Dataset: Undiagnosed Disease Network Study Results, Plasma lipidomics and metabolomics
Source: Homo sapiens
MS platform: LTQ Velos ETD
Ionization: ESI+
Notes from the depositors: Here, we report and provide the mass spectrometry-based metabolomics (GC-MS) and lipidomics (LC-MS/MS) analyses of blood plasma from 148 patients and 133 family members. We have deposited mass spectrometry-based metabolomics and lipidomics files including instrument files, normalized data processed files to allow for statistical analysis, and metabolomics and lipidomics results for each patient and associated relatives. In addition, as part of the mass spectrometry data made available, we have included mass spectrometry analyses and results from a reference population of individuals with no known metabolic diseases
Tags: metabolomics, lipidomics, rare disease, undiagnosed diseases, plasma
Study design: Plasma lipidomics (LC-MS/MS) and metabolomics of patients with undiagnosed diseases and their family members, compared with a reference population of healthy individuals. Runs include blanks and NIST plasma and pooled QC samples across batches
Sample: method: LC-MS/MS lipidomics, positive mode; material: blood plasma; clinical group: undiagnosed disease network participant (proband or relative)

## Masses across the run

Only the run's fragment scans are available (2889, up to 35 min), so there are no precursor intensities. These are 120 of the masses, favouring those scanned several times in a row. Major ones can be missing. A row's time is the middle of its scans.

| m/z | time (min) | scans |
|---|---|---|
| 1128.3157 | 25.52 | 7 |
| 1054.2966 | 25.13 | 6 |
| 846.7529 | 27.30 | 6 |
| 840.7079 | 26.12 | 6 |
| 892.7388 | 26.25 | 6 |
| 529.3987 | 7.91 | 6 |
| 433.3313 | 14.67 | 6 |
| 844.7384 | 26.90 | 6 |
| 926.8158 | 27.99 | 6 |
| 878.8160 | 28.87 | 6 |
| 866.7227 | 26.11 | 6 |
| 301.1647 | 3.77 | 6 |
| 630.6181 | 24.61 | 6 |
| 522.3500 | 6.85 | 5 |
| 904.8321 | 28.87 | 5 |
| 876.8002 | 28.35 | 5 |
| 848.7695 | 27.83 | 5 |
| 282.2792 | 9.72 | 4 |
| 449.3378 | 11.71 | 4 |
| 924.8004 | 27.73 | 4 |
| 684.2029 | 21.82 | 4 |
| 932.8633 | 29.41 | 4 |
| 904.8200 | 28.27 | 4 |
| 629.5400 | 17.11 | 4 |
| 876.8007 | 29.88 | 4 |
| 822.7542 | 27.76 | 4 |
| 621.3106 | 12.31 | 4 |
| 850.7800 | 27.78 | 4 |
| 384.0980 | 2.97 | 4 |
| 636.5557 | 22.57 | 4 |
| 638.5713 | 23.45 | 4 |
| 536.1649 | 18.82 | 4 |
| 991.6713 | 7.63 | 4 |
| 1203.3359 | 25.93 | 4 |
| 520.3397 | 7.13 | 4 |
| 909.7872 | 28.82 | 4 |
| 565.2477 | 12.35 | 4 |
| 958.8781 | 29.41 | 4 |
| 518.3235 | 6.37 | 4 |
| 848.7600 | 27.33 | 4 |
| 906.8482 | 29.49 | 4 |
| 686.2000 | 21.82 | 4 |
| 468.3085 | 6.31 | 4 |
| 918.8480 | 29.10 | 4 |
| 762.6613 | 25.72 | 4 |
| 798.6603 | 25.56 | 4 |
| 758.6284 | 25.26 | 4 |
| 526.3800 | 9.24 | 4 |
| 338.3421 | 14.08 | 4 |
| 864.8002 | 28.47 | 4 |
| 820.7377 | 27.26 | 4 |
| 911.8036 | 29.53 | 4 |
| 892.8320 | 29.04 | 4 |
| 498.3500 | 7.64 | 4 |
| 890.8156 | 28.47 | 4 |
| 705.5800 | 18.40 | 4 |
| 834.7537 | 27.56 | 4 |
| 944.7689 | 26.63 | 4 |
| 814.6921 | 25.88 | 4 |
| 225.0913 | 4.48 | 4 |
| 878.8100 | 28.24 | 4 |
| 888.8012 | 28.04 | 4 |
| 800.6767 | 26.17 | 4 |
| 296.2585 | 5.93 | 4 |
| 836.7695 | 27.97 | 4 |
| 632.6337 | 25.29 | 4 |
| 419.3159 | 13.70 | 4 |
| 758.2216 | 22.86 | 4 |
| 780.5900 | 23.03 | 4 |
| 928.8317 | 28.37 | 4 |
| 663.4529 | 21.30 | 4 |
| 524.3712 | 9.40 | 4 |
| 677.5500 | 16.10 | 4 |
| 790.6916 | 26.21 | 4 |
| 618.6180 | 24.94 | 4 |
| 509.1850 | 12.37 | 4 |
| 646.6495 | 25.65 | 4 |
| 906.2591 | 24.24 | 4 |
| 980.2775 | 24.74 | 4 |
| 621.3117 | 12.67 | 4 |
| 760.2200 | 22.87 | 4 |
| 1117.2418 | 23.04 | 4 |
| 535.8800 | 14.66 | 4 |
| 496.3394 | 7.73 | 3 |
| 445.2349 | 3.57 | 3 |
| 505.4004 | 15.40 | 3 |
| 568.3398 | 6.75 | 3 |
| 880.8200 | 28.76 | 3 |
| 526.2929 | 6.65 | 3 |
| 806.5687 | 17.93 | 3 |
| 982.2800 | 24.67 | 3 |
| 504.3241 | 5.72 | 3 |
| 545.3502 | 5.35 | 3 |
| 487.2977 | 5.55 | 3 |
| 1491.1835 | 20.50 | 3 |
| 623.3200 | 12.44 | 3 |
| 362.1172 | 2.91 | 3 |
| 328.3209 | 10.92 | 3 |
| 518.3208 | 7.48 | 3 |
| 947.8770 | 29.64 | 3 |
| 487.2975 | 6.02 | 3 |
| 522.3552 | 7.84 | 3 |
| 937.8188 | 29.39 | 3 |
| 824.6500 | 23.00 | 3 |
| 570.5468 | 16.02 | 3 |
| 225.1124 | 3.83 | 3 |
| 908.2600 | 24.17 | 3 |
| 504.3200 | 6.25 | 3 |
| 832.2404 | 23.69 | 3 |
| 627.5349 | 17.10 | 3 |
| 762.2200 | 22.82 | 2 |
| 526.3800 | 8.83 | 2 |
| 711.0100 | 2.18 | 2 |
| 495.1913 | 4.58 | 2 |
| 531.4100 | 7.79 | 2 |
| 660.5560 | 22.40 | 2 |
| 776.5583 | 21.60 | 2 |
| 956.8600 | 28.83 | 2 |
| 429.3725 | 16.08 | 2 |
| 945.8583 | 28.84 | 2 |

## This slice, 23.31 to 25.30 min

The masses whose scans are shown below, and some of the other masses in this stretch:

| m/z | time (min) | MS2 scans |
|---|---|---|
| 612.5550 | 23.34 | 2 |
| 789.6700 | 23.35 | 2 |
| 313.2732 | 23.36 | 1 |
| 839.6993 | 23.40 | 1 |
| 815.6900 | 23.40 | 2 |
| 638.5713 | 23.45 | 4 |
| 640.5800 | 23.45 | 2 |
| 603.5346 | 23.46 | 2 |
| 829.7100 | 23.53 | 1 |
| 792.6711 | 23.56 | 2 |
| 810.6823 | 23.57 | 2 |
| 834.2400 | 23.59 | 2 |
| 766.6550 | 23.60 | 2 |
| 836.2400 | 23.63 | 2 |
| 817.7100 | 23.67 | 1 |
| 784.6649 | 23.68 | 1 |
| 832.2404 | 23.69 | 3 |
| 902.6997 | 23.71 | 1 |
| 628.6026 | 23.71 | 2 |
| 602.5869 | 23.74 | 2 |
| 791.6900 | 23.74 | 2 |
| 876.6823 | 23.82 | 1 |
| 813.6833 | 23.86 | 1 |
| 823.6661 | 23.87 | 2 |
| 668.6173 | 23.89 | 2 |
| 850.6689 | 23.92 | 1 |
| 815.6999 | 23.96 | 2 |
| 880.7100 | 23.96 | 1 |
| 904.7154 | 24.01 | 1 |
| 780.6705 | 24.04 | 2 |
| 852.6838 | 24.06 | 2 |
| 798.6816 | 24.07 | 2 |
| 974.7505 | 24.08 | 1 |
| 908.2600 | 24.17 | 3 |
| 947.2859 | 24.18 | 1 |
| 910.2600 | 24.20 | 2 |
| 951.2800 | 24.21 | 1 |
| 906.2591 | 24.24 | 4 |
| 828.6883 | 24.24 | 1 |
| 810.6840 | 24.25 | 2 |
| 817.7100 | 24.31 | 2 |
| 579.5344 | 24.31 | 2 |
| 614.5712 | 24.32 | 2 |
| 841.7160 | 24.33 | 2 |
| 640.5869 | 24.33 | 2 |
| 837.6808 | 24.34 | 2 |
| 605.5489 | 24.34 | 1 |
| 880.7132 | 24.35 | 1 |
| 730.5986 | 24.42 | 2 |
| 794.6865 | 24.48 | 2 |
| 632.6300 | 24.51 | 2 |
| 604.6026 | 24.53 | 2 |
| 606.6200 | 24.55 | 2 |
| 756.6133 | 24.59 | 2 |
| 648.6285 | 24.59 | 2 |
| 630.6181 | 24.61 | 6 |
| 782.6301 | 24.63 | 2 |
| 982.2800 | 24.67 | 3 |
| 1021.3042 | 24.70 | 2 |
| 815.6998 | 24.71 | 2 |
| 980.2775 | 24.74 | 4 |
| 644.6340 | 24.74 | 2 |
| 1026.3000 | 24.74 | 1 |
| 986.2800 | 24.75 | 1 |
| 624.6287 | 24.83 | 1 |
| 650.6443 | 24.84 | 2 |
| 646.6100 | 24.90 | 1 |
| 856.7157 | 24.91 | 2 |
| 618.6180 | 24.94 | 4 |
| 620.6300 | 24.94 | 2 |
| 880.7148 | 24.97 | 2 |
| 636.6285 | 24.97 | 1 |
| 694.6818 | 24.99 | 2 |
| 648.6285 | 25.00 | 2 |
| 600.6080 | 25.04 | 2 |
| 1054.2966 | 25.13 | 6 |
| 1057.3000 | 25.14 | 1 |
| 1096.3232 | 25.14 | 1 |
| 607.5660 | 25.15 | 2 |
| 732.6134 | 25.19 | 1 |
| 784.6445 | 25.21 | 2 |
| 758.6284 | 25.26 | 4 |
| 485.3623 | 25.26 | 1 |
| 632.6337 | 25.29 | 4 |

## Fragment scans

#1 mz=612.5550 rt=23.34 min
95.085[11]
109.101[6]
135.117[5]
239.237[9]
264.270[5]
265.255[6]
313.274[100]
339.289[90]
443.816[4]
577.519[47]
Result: Level 3: DG 16:0_18:1 | C37H70O5 | [M+NH4]+. Double-bond positions are not determined.
Annotated peaks: 95.085: C7H11+; 109.101: C8H13+; 135.117: C10H15+; 239.237: C16H31O+; 313.274: C19H37O3+; 339.289: C21H39O3+; 577.519: C37H69O4+ loss of H2O + NH3

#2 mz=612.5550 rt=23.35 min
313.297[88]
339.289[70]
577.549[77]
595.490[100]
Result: The ion is C37H74NO5+. This scan alone may not settle the call.

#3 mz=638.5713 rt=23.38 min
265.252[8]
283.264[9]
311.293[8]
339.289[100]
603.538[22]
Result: The fragments point to diacylglycerol: DG 18:1_18:1, C39H72O5, [M+NH4]+.
Annotated peaks: 265.252: C18H33O+; 283.264: C18H35O2+; 311.293: C20H39O2+; 339.289: C21H39O3+

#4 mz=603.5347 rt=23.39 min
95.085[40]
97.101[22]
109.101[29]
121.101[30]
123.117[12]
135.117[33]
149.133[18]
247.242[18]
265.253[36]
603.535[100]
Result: The ion is C39H71O4+. Class: Glycerolipids.
Annotated peaks: 95.085: C7H11+; 97.101: C7H13+; 109.101: C8H13+; 121.101: C9H13+; 123.117: C9H15+; 135.117: C10H15+; 149.133: C11H17+; 247.242: C18H31+; 265.253: C18H33O+; 603.535: precursor

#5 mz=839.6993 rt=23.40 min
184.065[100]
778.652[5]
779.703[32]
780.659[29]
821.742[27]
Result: Likely the lipid SM 44:3;O2 (C49H95N2O6P, [M+H]+). This scan alone may not settle the call.

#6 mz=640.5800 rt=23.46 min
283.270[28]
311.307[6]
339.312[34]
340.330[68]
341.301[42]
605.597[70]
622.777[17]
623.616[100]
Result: Best ion formula, uncertain: C39H76NO5+. The selected precursor is its M+2 isotope peak.

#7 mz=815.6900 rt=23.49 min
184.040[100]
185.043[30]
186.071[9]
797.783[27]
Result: A weak lead: SM 42:2;O2, C47H93N2O6P, [M+H]+. The selected precursor is its M+2 isotope peak.

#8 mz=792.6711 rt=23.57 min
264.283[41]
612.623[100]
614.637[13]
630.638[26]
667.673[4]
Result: Likely the lipid HexCer 42:2;O2 (C48H91NO8, [M+H-H2O]+).
Annotated peaks: 612.623: C43H80O+•

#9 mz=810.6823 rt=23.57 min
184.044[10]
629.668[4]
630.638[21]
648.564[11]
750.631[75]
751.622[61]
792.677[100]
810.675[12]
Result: Best ion formula, uncertain: C48H92NO8+. This scan alone may not settle the call.

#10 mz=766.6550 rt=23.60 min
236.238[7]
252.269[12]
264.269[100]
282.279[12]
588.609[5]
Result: C46H88NO7+; most likely C46H89NO8 as [M+H-H2O]+. No structure assigned. Class: Sphingolipids.
Annotated peaks: 236.238: C16H30N+; 252.269: C17H34N+; 264.269: C18H34N+; 282.279: C18H36NO+; 588.609: C40H78NO+

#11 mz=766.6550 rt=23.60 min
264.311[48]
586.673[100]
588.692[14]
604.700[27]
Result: The ion is C46H88NO7+. This scan alone may not settle the call. Much of the strong signal is not assigned to this ion.

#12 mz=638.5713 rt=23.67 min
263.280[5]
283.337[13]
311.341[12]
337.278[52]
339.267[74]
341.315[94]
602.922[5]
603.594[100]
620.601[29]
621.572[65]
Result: Best ion formula, uncertain: C39H76NO5+.

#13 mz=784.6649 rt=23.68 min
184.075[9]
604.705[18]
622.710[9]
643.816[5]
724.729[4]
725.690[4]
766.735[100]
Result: Best ion formula, uncertain: C46H90NO8+. This scan alone may not settle the call. Much of the strong signal is not assigned to this ion.

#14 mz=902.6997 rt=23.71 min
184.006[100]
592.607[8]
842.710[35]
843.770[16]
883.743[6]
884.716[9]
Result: Best ion formula, uncertain: C54H97NO7P+. This scan alone may not settle the call.

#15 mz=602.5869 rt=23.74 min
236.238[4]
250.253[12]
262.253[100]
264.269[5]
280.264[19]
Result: The ion is C40H76NO2+. Class: Fatty Acyls.
Annotated peaks: 236.238: C16H30N+; 250.253: C17H32N+; 262.253: C18H32N+; 264.269: C18H34N+; 280.264: C18H34NO+

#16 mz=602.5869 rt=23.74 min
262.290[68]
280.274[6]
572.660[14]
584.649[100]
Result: The ion is C40H76NO2+. This scan alone may not settle the call. Much of the strong signal is not assigned to this ion.

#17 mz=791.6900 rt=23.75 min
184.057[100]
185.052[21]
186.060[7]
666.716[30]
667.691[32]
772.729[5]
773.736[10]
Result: Best ion formula, uncertain: C45H94N2O6P+. The selected precursor is its M+2 isotope peak.

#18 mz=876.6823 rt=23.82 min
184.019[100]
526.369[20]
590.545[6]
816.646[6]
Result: Best ion formula, uncertain: C52H95NO7P+. This scan alone may not settle the call. Much of the strong signal is not assigned to this ion.

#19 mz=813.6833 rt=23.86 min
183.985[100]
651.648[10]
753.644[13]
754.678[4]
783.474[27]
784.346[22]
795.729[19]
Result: Best ion formula, uncertain: C47H94N2O6P+. This scan alone may not settle the call. Much of the strong signal is not assigned to this ion.

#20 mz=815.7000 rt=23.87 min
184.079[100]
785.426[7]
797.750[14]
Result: The ion is C47H96N2O6P+. This scan alone may not settle the call. Much of the strong signal is not assigned to this ion.

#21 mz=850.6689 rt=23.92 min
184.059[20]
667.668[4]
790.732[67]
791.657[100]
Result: A weak lead: PC O-42:5, C50H92NO7P, [M+H]+. This scan alone may not settle the call.
Annotated peaks: 791.657: C48H90NO5P+•

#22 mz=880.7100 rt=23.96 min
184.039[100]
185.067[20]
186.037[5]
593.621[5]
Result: Best ion formula, uncertain: C52H97NO7P+. The selected precursor is its M+2 isotope peak.

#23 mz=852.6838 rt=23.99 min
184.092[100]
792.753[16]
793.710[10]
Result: Best ion formula, uncertain: C50H95NO7P+. This scan alone may not settle the call. Much of the strong signal is not assigned to this ion.

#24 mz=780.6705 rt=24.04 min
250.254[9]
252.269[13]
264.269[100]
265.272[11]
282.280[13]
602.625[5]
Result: C47H90NO7+; most likely C47H91NO8 as [M+H-H2O]+. No structure assigned. Class: Sphingolipids.
Annotated peaks: 250.254: C17H32N+; 252.269: C17H34N+; 264.269: C18H34N+; 282.280: C18H36NO+; 602.625: C41H80NO+

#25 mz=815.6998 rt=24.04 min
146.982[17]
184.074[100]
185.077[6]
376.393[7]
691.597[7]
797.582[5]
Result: [M+H]+ of SM 42:1;O2, C47H95N2O6P.
Annotated peaks: 184.074: C5H15NO4P+; 376.393: C26H50N+

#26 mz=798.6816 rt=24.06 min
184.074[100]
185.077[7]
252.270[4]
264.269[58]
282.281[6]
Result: HexCer 18:1;O2/23:0, C47H91NO8, [M+H]+; hexosylceramide by its class-specific fragments.
Annotated peaks: 252.270: C17H34N+; 264.269: C18H34N+

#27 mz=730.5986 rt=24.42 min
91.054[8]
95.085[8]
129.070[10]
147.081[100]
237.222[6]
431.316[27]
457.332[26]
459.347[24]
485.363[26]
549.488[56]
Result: C45H80NO6+; most likely C45H76O6 as [M+NH4]+. No structure assigned. Class: Glycerolipids.
Annotated peaks: 91.054: C7H7+; 95.085: C7H11+; 129.070: C10H9+; 147.081: C10H11O+; 237.222: C16H29O+; 431.316: C27H43O4+; 457.332: C29H45O4+; 459.347: C29H47O4+; 485.363: C31H49O4+; 549.488: C35H65O4+
Possible structures for C45H76O6 [M+NH4]+ (probability): CCCCCCCCC=CCCCCCCCC(=O)OCC(COC(=O)CCCCCCCCCCCCC)OC(=O)CCCc1ccccc1 (in silico), p=0.10; CCCCCCCCC=CCCCCCCCC(=O)OC(COC(=O)CCCCCCCCCCCCC)COC(=O)CCCc1ccccc1 (in silico), p=0.05; something else, p=0.85

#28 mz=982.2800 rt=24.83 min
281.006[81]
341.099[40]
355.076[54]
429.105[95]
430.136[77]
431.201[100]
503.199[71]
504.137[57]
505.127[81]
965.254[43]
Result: Best ion formula, uncertain: C43H52NO25+. This scan alone may not settle the call.
Annotated peaks: 429.105: C21H19NO9+•; 430.136: C33H18O+•; 431.201: C31H27O2+; 965.254: C43H49O25+ loss of NH3

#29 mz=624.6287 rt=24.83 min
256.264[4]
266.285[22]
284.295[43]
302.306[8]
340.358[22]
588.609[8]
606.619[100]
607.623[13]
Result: Cer 40:0;O2, C40H81NO3, [M+H]+ (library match). Class: ceramide.
Annotated peaks: 256.264: C16H34NO+; 266.285: C18H36N+; 284.295: C18H38NO+; 302.306: C18H40NO2+; 340.358: C22H46NO+; 588.609: C40H78NO+ loss of 2 H2O; 606.619: C40H80NO2+ loss of H2O

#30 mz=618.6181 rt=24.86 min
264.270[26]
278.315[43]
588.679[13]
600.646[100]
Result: Best ion formula, uncertain: C41H80NO2+. Much of the strong signal is not assigned to this ion.

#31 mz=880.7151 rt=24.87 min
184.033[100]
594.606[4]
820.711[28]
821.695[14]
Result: The ion is C52H99NO7P+. This scan alone may not settle the call.

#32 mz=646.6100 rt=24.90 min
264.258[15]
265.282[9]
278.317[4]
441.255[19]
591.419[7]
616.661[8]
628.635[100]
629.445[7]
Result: Appears at about the same time as scan 29, and together they fit one molecule, C40H81NO3, as [M+H]+ there and [M+Na]+ here. Going by this scan only: Best ion formula, uncertain: C42H80NO3+. This scan alone may not settle the call.

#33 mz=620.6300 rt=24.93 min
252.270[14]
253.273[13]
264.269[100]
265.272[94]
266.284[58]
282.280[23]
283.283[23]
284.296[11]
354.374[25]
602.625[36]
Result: Likely inorganic or metal-containing ion. This scan alone may not settle the call.

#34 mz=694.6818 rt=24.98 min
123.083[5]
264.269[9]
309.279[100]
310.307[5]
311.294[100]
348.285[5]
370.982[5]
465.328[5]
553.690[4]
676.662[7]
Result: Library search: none. Ranked ion formulas (unconfirmed): C43H88N3O3+, score 0.16.

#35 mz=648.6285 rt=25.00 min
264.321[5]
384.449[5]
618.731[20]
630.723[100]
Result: Best ion formula, uncertain: C42H82NO3+. Another ion of the same compound would help confirm this. Much of the strong signal is not assigned to this ion.

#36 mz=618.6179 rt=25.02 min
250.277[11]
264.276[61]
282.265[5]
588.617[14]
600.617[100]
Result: The ion is C41H80NO2+. This scan alone may not settle the call. Much of the strong signal is not assigned to this ion.

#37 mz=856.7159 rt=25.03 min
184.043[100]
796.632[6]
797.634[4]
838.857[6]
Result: Best ion formula, uncertain: C50H99NO7P+. This scan alone may not settle the call.

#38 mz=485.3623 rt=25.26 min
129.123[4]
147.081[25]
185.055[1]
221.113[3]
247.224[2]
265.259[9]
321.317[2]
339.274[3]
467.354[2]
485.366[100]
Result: Best ion formula, uncertain: C31H49O4+.
Annotated peaks: 147.081: C10H11O+; 485.366: precursor

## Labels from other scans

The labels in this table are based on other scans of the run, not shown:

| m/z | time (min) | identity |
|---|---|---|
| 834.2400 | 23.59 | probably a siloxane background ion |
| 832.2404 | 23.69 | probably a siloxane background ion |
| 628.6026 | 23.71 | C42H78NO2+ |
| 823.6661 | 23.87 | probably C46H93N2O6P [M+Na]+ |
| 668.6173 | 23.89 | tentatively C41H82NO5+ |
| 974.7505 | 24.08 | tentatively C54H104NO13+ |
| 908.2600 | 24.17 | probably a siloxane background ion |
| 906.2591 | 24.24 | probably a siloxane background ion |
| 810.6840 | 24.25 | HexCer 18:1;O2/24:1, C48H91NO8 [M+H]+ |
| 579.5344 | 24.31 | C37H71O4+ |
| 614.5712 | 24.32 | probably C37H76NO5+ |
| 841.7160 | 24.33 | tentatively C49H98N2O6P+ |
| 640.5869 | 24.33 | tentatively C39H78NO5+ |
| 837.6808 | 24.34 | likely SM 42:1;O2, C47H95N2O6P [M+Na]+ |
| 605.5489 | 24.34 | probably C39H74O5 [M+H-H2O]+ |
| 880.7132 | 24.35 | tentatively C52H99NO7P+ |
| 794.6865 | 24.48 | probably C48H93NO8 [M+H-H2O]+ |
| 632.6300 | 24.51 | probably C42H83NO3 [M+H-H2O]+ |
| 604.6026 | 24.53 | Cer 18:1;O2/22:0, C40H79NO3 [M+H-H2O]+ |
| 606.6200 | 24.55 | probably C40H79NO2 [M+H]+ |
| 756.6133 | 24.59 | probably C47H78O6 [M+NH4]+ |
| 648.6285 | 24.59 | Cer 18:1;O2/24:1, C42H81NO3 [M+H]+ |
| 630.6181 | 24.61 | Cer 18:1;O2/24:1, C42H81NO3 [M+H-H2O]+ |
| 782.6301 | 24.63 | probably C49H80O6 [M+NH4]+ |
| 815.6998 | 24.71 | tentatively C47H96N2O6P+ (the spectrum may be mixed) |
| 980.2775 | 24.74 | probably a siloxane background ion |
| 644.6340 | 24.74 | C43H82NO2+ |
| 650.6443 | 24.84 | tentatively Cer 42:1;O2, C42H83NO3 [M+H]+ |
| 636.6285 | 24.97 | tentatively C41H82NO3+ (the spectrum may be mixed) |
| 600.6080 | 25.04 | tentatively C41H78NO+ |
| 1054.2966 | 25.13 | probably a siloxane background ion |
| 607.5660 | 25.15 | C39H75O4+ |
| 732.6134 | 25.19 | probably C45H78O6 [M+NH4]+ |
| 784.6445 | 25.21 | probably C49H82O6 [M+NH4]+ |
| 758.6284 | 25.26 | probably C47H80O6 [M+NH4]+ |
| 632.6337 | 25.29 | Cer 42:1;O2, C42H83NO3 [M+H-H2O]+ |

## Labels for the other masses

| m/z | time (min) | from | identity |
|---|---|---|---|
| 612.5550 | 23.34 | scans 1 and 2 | DG 16:0_18:1, C37H70O5 [M+NH4]+ |
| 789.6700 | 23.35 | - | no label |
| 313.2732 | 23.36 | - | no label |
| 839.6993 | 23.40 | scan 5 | likely SM 44:3;O2, C49H95N2O6P [M+H]+ |
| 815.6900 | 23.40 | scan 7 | perhaps an isotope peak of C47H94N2O6P+ |
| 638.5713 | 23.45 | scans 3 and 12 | DG 18:1_18:1, C39H72O5 [M+NH4]+ |
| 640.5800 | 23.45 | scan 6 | perhaps an isotope peak of C39H76NO5+ |
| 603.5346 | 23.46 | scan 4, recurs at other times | C39H71O4+ (perhaps background, or a peak's tail) |
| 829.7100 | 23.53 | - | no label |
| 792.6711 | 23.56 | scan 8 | likely HexCer 42:2;O2, C48H91NO8 [M+H-H2O]+ |
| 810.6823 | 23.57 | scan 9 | tentatively C48H92NO8+ |
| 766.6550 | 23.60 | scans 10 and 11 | probably C46H89NO8 [M+H-H2O]+ |
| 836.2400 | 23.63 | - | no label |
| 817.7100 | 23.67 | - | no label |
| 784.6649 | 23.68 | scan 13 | tentatively C46H90NO8+ (the spectrum may be mixed) |
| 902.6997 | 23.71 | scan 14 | tentatively C54H97NO7P+ |
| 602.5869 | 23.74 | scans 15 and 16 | C40H76NO2+ |
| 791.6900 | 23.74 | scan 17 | perhaps an isotope peak of C45H94N2O6P+ |
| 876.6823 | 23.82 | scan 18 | tentatively C52H95NO7P+ (the spectrum may be mixed) |
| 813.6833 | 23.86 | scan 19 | tentatively C47H94N2O6P+ (the spectrum may be mixed) |
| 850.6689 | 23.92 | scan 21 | tentatively PC O-42:5, C50H92NO7P [M+H]+ |
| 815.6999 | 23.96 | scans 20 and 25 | SM 42:1;O2, C47H95N2O6P [M+H]+ |
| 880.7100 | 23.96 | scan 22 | perhaps an isotope peak of C52H97NO7P+ |
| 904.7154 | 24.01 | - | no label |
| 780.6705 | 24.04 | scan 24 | probably C47H91NO8 [M+H-H2O]+ |
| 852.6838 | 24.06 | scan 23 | tentatively C50H95NO7P+ (the spectrum may be mixed) |
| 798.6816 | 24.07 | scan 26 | HexCer 18:1;O2/23:0, C47H91NO8 [M+H]+ |
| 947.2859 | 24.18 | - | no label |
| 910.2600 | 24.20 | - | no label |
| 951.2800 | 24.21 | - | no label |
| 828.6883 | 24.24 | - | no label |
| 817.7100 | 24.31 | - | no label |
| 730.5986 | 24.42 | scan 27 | probably C45H76O6 [M+NH4]+ |
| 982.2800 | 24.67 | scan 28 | tentatively C43H52NO25+ |
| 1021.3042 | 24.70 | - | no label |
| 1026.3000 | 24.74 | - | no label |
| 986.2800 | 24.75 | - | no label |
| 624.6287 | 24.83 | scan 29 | putatively Cer 40:0;O2, C40H81NO3 [M+H]+ |
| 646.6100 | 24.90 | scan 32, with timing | tentatively C42H80NO3+, though it may just be [M+Na]+ of the molecule that gives 624.6287 (putatively Cer 40:0;O2) |
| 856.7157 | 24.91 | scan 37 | tentatively C50H99NO7P+ |
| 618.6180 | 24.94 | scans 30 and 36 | tentatively C41H80NO2+ (the spectrum may be mixed) |
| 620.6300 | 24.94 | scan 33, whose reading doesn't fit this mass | no label |
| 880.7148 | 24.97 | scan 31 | probably C52H99NO7P+ |
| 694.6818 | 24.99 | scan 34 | no label |
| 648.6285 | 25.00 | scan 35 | tentatively C42H82NO3+ (the spectrum may be mixed) |
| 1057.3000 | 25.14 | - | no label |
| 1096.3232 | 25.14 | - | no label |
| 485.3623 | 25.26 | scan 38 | tentatively C31H49O4+ |